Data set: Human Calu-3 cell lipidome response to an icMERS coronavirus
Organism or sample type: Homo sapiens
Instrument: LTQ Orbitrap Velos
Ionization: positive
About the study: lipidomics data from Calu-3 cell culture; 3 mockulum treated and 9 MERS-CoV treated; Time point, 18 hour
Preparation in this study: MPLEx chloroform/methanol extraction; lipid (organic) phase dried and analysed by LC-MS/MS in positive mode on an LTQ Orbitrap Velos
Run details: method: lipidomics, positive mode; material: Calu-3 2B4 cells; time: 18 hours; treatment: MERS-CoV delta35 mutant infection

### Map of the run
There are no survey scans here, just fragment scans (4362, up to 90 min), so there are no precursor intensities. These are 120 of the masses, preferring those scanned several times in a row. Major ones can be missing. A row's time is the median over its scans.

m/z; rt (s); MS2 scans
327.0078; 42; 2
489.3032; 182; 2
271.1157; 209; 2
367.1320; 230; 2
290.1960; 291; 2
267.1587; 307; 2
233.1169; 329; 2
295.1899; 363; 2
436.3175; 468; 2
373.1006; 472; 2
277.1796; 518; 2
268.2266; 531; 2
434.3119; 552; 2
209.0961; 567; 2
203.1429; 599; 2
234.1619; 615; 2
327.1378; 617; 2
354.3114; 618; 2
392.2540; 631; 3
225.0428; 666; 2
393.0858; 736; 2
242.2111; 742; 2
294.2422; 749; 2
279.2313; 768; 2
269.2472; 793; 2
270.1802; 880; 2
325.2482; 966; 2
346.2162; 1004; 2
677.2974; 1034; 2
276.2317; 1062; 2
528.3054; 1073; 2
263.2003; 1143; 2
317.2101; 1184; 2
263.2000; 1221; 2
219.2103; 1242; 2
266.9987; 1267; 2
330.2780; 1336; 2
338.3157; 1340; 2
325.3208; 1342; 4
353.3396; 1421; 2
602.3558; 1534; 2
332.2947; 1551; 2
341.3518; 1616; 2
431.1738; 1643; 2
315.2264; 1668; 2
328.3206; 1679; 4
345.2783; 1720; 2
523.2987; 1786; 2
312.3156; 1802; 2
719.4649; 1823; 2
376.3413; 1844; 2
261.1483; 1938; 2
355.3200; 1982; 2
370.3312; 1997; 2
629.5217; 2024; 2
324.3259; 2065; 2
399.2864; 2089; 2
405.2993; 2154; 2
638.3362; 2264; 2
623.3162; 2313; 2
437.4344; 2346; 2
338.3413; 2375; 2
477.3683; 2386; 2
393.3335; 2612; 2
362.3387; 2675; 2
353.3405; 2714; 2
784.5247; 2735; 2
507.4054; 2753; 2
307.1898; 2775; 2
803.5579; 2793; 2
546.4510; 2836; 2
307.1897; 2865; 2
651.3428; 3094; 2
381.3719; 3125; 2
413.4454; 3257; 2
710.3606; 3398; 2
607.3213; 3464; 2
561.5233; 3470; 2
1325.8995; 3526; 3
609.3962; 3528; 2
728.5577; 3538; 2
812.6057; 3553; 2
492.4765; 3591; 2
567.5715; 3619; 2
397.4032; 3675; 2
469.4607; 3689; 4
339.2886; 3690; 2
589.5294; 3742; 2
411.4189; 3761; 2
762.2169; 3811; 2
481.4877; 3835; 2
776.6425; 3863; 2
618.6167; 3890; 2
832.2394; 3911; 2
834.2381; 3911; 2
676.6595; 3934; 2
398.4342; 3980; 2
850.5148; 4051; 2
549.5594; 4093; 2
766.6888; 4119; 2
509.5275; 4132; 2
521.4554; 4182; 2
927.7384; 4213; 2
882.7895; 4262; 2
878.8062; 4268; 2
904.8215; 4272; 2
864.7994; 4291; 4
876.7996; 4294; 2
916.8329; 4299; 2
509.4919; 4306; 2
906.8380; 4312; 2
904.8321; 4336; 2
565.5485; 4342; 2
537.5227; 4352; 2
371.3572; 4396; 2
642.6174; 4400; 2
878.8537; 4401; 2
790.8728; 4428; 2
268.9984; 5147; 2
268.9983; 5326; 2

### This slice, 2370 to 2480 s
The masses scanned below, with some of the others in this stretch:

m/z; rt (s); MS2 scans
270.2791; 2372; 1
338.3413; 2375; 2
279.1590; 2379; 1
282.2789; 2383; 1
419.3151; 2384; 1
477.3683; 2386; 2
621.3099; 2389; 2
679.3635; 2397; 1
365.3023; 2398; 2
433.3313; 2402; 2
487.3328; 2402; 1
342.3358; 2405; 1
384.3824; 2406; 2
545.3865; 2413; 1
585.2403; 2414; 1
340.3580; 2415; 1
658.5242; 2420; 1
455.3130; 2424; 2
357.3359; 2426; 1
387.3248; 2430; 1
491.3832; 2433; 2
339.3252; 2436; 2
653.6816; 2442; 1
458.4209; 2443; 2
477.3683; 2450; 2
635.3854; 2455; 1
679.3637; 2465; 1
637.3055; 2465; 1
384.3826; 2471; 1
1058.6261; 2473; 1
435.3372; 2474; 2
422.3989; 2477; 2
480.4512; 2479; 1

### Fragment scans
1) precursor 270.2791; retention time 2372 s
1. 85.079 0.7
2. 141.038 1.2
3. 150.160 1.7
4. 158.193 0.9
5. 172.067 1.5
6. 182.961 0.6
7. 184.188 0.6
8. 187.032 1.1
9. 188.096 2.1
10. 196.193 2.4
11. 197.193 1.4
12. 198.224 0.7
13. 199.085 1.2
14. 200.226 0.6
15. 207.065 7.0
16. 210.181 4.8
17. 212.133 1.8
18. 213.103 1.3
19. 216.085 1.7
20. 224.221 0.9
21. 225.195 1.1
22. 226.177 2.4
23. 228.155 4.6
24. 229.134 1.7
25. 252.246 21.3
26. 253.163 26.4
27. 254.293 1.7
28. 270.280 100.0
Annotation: Best ion formula, uncertain: C17H36NO+. A better scan would help confirm this.

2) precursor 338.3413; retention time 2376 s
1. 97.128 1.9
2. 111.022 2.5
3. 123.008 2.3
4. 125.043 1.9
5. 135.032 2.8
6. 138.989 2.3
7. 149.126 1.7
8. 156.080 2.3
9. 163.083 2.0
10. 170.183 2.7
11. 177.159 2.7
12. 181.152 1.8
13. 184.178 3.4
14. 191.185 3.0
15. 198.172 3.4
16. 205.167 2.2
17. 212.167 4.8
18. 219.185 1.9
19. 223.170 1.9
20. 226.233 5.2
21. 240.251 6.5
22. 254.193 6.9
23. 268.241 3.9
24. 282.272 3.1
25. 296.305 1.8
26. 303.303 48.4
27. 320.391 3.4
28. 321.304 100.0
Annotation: Best ion formula, uncertain: C22H44NO+.

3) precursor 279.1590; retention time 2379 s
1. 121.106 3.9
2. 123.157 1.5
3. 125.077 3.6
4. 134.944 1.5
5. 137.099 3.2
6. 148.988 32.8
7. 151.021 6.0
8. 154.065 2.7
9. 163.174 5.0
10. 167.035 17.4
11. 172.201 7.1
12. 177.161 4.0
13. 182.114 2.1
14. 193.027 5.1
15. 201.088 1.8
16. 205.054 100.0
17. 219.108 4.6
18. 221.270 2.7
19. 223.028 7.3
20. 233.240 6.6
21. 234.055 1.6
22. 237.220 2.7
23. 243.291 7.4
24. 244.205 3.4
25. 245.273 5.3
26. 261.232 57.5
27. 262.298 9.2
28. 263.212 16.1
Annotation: Composition C16H23O4+; not identified further. A better scan would help confirm this. Some main peaks are unassigned, so the spectrum may be mixed.

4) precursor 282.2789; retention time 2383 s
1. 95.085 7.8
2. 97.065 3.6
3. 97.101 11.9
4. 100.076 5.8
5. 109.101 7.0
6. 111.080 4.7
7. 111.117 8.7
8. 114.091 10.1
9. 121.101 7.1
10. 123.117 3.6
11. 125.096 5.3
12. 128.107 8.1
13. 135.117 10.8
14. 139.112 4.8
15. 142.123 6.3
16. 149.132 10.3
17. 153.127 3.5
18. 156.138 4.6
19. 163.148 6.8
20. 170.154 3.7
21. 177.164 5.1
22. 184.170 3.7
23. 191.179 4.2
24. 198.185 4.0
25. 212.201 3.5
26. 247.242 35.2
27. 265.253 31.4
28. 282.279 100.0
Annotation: Tentatively the lipid FA 18:1 amide (C18H35NO, [M+H]+).
Annotated peaks: 282.279 = precursor; 265.253 = C18H33O+; 247.242 = C18H31+; 212.201 = C13H26NO+; 198.185 = C12H24NO+; 184.170 = C11H22NO+; 170.154 = C10H20NO+; 156.138 = C9H18NO+; 153.127 = C10H17O+; 149.132 = C11H17+; 142.123 = C8H16NO+; 139.112 = C9H15O+; 135.117 = C10H15+; 128.107 = C7H14NO+; 125.096 = C8H13O+; 123.117 = C9H15+; 121.101 = C9H13+; 114.091 = C6H12NO+; 111.117 = C8H15+; 111.080 = C7H11O+; 109.101 = C8H13+; 100.076 = C5H10NO+; 97.101 = C7H13+; 97.065 = C6H9O+; 95.085 = C7H11+

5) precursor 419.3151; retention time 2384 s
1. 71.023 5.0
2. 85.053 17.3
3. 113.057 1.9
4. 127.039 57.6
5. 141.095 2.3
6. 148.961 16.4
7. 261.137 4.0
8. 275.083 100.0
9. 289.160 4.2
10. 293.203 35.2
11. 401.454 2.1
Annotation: Best ion formula, uncertain: C26H43O4+. Some main peaks are unassigned, so the spectrum may be mixed.

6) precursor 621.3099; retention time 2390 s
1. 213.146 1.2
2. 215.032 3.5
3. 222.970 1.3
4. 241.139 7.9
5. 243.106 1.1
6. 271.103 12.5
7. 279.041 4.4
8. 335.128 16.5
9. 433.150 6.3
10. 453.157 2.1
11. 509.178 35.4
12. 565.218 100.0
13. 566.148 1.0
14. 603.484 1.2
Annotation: Composition C33H51O7P2+; not identified further. A better scan would help confirm this. Some main peaks are unassigned, so the spectrum may be mixed.

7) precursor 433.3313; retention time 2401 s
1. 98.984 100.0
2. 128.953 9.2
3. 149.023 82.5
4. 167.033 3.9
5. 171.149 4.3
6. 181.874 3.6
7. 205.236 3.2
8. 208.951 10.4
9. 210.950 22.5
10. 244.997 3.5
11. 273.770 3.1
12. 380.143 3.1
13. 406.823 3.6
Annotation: Best ion formula, uncertain: C27H45O4+.

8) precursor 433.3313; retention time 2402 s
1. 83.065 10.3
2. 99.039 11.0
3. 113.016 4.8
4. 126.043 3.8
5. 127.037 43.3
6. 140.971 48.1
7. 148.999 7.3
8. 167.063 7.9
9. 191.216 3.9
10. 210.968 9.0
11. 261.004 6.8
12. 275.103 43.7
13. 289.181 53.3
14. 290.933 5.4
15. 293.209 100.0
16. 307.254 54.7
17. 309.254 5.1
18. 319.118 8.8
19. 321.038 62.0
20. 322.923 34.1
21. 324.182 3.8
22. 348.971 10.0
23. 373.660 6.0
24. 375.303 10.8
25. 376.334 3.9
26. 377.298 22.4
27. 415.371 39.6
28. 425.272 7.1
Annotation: Best ion formula, uncertain: C27H45O4+. A better scan would help confirm this. Some main peaks are unassigned, so the spectrum may be mixed.

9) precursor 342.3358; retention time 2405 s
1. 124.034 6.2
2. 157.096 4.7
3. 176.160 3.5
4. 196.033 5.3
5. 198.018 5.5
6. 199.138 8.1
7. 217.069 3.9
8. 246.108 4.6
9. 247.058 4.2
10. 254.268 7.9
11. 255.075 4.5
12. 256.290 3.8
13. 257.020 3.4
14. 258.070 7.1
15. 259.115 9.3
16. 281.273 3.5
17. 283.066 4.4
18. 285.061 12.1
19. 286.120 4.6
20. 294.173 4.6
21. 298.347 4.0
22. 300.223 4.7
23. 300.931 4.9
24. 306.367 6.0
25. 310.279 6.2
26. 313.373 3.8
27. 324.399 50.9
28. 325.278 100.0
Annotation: Composition C21H44NO2+; not identified further. A better scan would help confirm this.

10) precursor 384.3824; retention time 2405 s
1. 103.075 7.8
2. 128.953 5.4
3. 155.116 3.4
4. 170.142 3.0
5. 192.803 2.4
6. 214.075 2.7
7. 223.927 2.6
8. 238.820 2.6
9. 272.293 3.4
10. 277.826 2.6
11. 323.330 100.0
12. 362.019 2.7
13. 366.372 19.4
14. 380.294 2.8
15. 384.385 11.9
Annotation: Best ion formula, uncertain: C24H50NO2+. A better scan would help confirm this.
Annotated peaks: 384.385 = precursor; 366.372 = C24H48NO+; 323.330 = C22H43O+; 103.075 = C5H11O2+

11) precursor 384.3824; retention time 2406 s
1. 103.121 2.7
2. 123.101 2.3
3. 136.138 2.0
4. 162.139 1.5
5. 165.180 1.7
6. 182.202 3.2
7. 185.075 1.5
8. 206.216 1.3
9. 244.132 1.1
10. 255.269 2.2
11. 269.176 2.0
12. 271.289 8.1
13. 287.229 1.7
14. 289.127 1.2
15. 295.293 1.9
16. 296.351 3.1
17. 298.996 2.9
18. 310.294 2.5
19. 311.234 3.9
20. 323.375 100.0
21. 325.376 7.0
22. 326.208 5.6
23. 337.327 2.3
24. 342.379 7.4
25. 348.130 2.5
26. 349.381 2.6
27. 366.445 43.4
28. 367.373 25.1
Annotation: Best ion formula, uncertain: C24H50NO2+.

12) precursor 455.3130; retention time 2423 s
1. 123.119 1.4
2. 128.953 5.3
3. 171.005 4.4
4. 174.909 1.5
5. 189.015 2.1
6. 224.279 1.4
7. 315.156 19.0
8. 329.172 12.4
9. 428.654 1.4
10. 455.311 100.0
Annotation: Likely formula C27H44O4 ([M+Na]+, ion C27H44NaO4+). Class: Benzene and substituted derivatives.
Possible structures for C27H44O4 [M+Na]+ (probability): 2-O-decyl 1-O-nonyl benzene-1,2-dicarboxylate, CCCCCCCCCCOC(=O)c1ccccc1C(=O)OCCCCCCCCC (0.45); CC(C)CCCCCCCOC(=O)c1ccccc1C(=O)OCCCCCCC(C)C (0.08); 2-O-(8-methylnonyl) 1-O-nonyl benzene-1,2-dicarboxylate, CCCCCCCCCOC(=O)c1ccccc1C(=O)OCCCCCCCC(C)C (0.05); 1-O-decyl 2-O-(7-methyloctyl) benzene-1,2-dicarboxylate, CCCCCCCCCCOC(=O)c1ccccc1C(=O)OCCCCCCC(C)C (0.03); other (0.39)
Annotated peaks: 455.311 = precursor; 329.172 = C18H26NaO4+; 315.156 = C17H24NaO4+; 189.015 = C8H6NaO4+

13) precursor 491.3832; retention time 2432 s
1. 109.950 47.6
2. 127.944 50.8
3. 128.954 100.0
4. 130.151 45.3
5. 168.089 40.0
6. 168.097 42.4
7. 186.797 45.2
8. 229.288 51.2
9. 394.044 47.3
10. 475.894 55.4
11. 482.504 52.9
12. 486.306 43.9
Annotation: Best ion formula, uncertain: C29H51N2O4+. A better scan would help confirm this.

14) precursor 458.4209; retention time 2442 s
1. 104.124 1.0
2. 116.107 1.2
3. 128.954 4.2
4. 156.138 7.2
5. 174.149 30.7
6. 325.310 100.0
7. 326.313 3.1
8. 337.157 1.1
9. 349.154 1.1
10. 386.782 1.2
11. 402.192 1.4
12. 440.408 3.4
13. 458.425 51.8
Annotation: Tentative formulas, best first: C27H56NO4+ 0.85. Top candidate: [M+H]+ of C27H55NO4. Assuming C27H56NO4+: fragment formulas: 325.310 C21H41O2+, 174.149 C9H20NO2+, 156.138 C9H18NO+.

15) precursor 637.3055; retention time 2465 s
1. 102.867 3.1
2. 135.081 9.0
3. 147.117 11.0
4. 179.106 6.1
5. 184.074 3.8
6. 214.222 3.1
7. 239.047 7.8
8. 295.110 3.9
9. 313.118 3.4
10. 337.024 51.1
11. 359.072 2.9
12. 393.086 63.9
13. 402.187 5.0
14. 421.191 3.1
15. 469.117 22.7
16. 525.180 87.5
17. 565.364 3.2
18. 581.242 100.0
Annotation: Likely formula C33H50O8P2 ([M+H]+, ion C33H51O8P2+).
Possible structures for C33H50O8P2 [M+H]+ (probability): CC(C)(C)c1ccc(OP2(=O)OCC3(CO2)COP(=O)(Oc2ccc(C(C)(C)C)cc2C(C)(C)C)OC3)c(C(C)(C)C)c1 (0.38); other (0.62)
Annotated peaks: 581.242 = C29H43O8P2+; 525.180 = C25H35O8P2+; 469.117 = C21H27O8P2+; 393.086 = C15H23O8P2+; 337.024 = C11H15O8P2+; 239.047 = C11H12O4P+; 179.106 = C11H15O2+; 147.117 = C11H15+; 135.081 = C9H11O+

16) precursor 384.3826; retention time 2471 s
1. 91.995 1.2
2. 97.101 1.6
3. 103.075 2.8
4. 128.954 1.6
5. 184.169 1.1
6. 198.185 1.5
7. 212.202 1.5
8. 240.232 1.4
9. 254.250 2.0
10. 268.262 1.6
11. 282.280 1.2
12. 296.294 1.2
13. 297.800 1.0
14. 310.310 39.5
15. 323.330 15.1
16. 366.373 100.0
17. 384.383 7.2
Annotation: Tentatively the lipid NAE 22:0 (C24H49NO2, [M+H]+).
Annotated peaks: 384.383 = precursor; 366.373 = C24H48NO+; 323.330 = C22H43O+; 310.310 = C20H40NO+

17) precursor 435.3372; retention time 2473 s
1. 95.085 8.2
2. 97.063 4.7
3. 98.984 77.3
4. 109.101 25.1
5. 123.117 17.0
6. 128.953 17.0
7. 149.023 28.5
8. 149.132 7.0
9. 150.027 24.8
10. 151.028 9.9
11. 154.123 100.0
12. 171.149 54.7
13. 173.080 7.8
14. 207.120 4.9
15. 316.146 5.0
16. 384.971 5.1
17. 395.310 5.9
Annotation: Fragments with one fitting formula: 171.149 C9H19N2O+, 154.123 C9H16NO+, 123.117 C9H15+, 109.101 C8H13+, 95.085 C7H11+.

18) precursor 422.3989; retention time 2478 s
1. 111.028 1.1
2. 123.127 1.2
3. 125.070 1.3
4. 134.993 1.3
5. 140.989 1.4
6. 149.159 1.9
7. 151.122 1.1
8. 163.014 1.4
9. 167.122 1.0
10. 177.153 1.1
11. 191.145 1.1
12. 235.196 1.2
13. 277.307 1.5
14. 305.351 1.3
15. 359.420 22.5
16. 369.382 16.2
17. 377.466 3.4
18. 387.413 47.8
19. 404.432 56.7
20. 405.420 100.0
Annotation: Best ion formula, uncertain: C27H52NO2+. A better scan would help confirm this. Some main peaks are unassigned, so the spectrum may be mixed.

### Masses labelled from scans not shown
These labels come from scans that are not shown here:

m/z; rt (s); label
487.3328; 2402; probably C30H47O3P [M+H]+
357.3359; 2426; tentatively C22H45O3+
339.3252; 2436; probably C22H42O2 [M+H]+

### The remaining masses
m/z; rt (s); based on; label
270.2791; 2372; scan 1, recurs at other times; tentatively C17H36NO+ (perhaps background, or a peak's tail)
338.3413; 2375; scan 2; tentatively C22H44NO+
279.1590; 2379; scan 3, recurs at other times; probably C16H23O4+ (the spectrum may be mixed) (perhaps background, or a peak's tail)
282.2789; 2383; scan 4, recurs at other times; tentatively FA 18:1 amide, C18H35NO [M+H]+, usually a lab contaminant (perhaps background, or a peak's tail)
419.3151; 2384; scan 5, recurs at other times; tentatively C26H43O4+ (the spectrum may be mixed) (perhaps background, or a peak's tail)
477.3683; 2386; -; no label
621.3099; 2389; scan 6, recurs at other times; probably C33H51O7P2+ (the spectrum may be mixed) (perhaps background, or a peak's tail)
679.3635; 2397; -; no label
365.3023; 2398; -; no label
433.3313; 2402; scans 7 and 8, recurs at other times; tentatively C27H45O4+ (perhaps background, or a peak's tail)
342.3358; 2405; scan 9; probably C21H44NO2+
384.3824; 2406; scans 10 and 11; tentatively C24H50NO2+
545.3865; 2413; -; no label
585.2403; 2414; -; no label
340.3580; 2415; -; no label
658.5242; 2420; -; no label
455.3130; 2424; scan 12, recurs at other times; probably C27H44O4 [M+Na]+ (perhaps background, or a peak's tail)
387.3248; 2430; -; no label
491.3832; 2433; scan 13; tentatively C29H51N2O4+
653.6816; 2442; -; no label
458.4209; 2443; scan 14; no label
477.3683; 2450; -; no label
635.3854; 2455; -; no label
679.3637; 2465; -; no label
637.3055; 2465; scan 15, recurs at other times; probably C33H50O8P2 [M+H]+ (perhaps background, or a peak's tail)
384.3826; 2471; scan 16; tentatively NAE 22:0, C24H49NO2 [M+H]+
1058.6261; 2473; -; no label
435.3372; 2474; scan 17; no label
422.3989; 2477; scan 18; tentatively C27H52NO2+ (the spectrum may be mixed)
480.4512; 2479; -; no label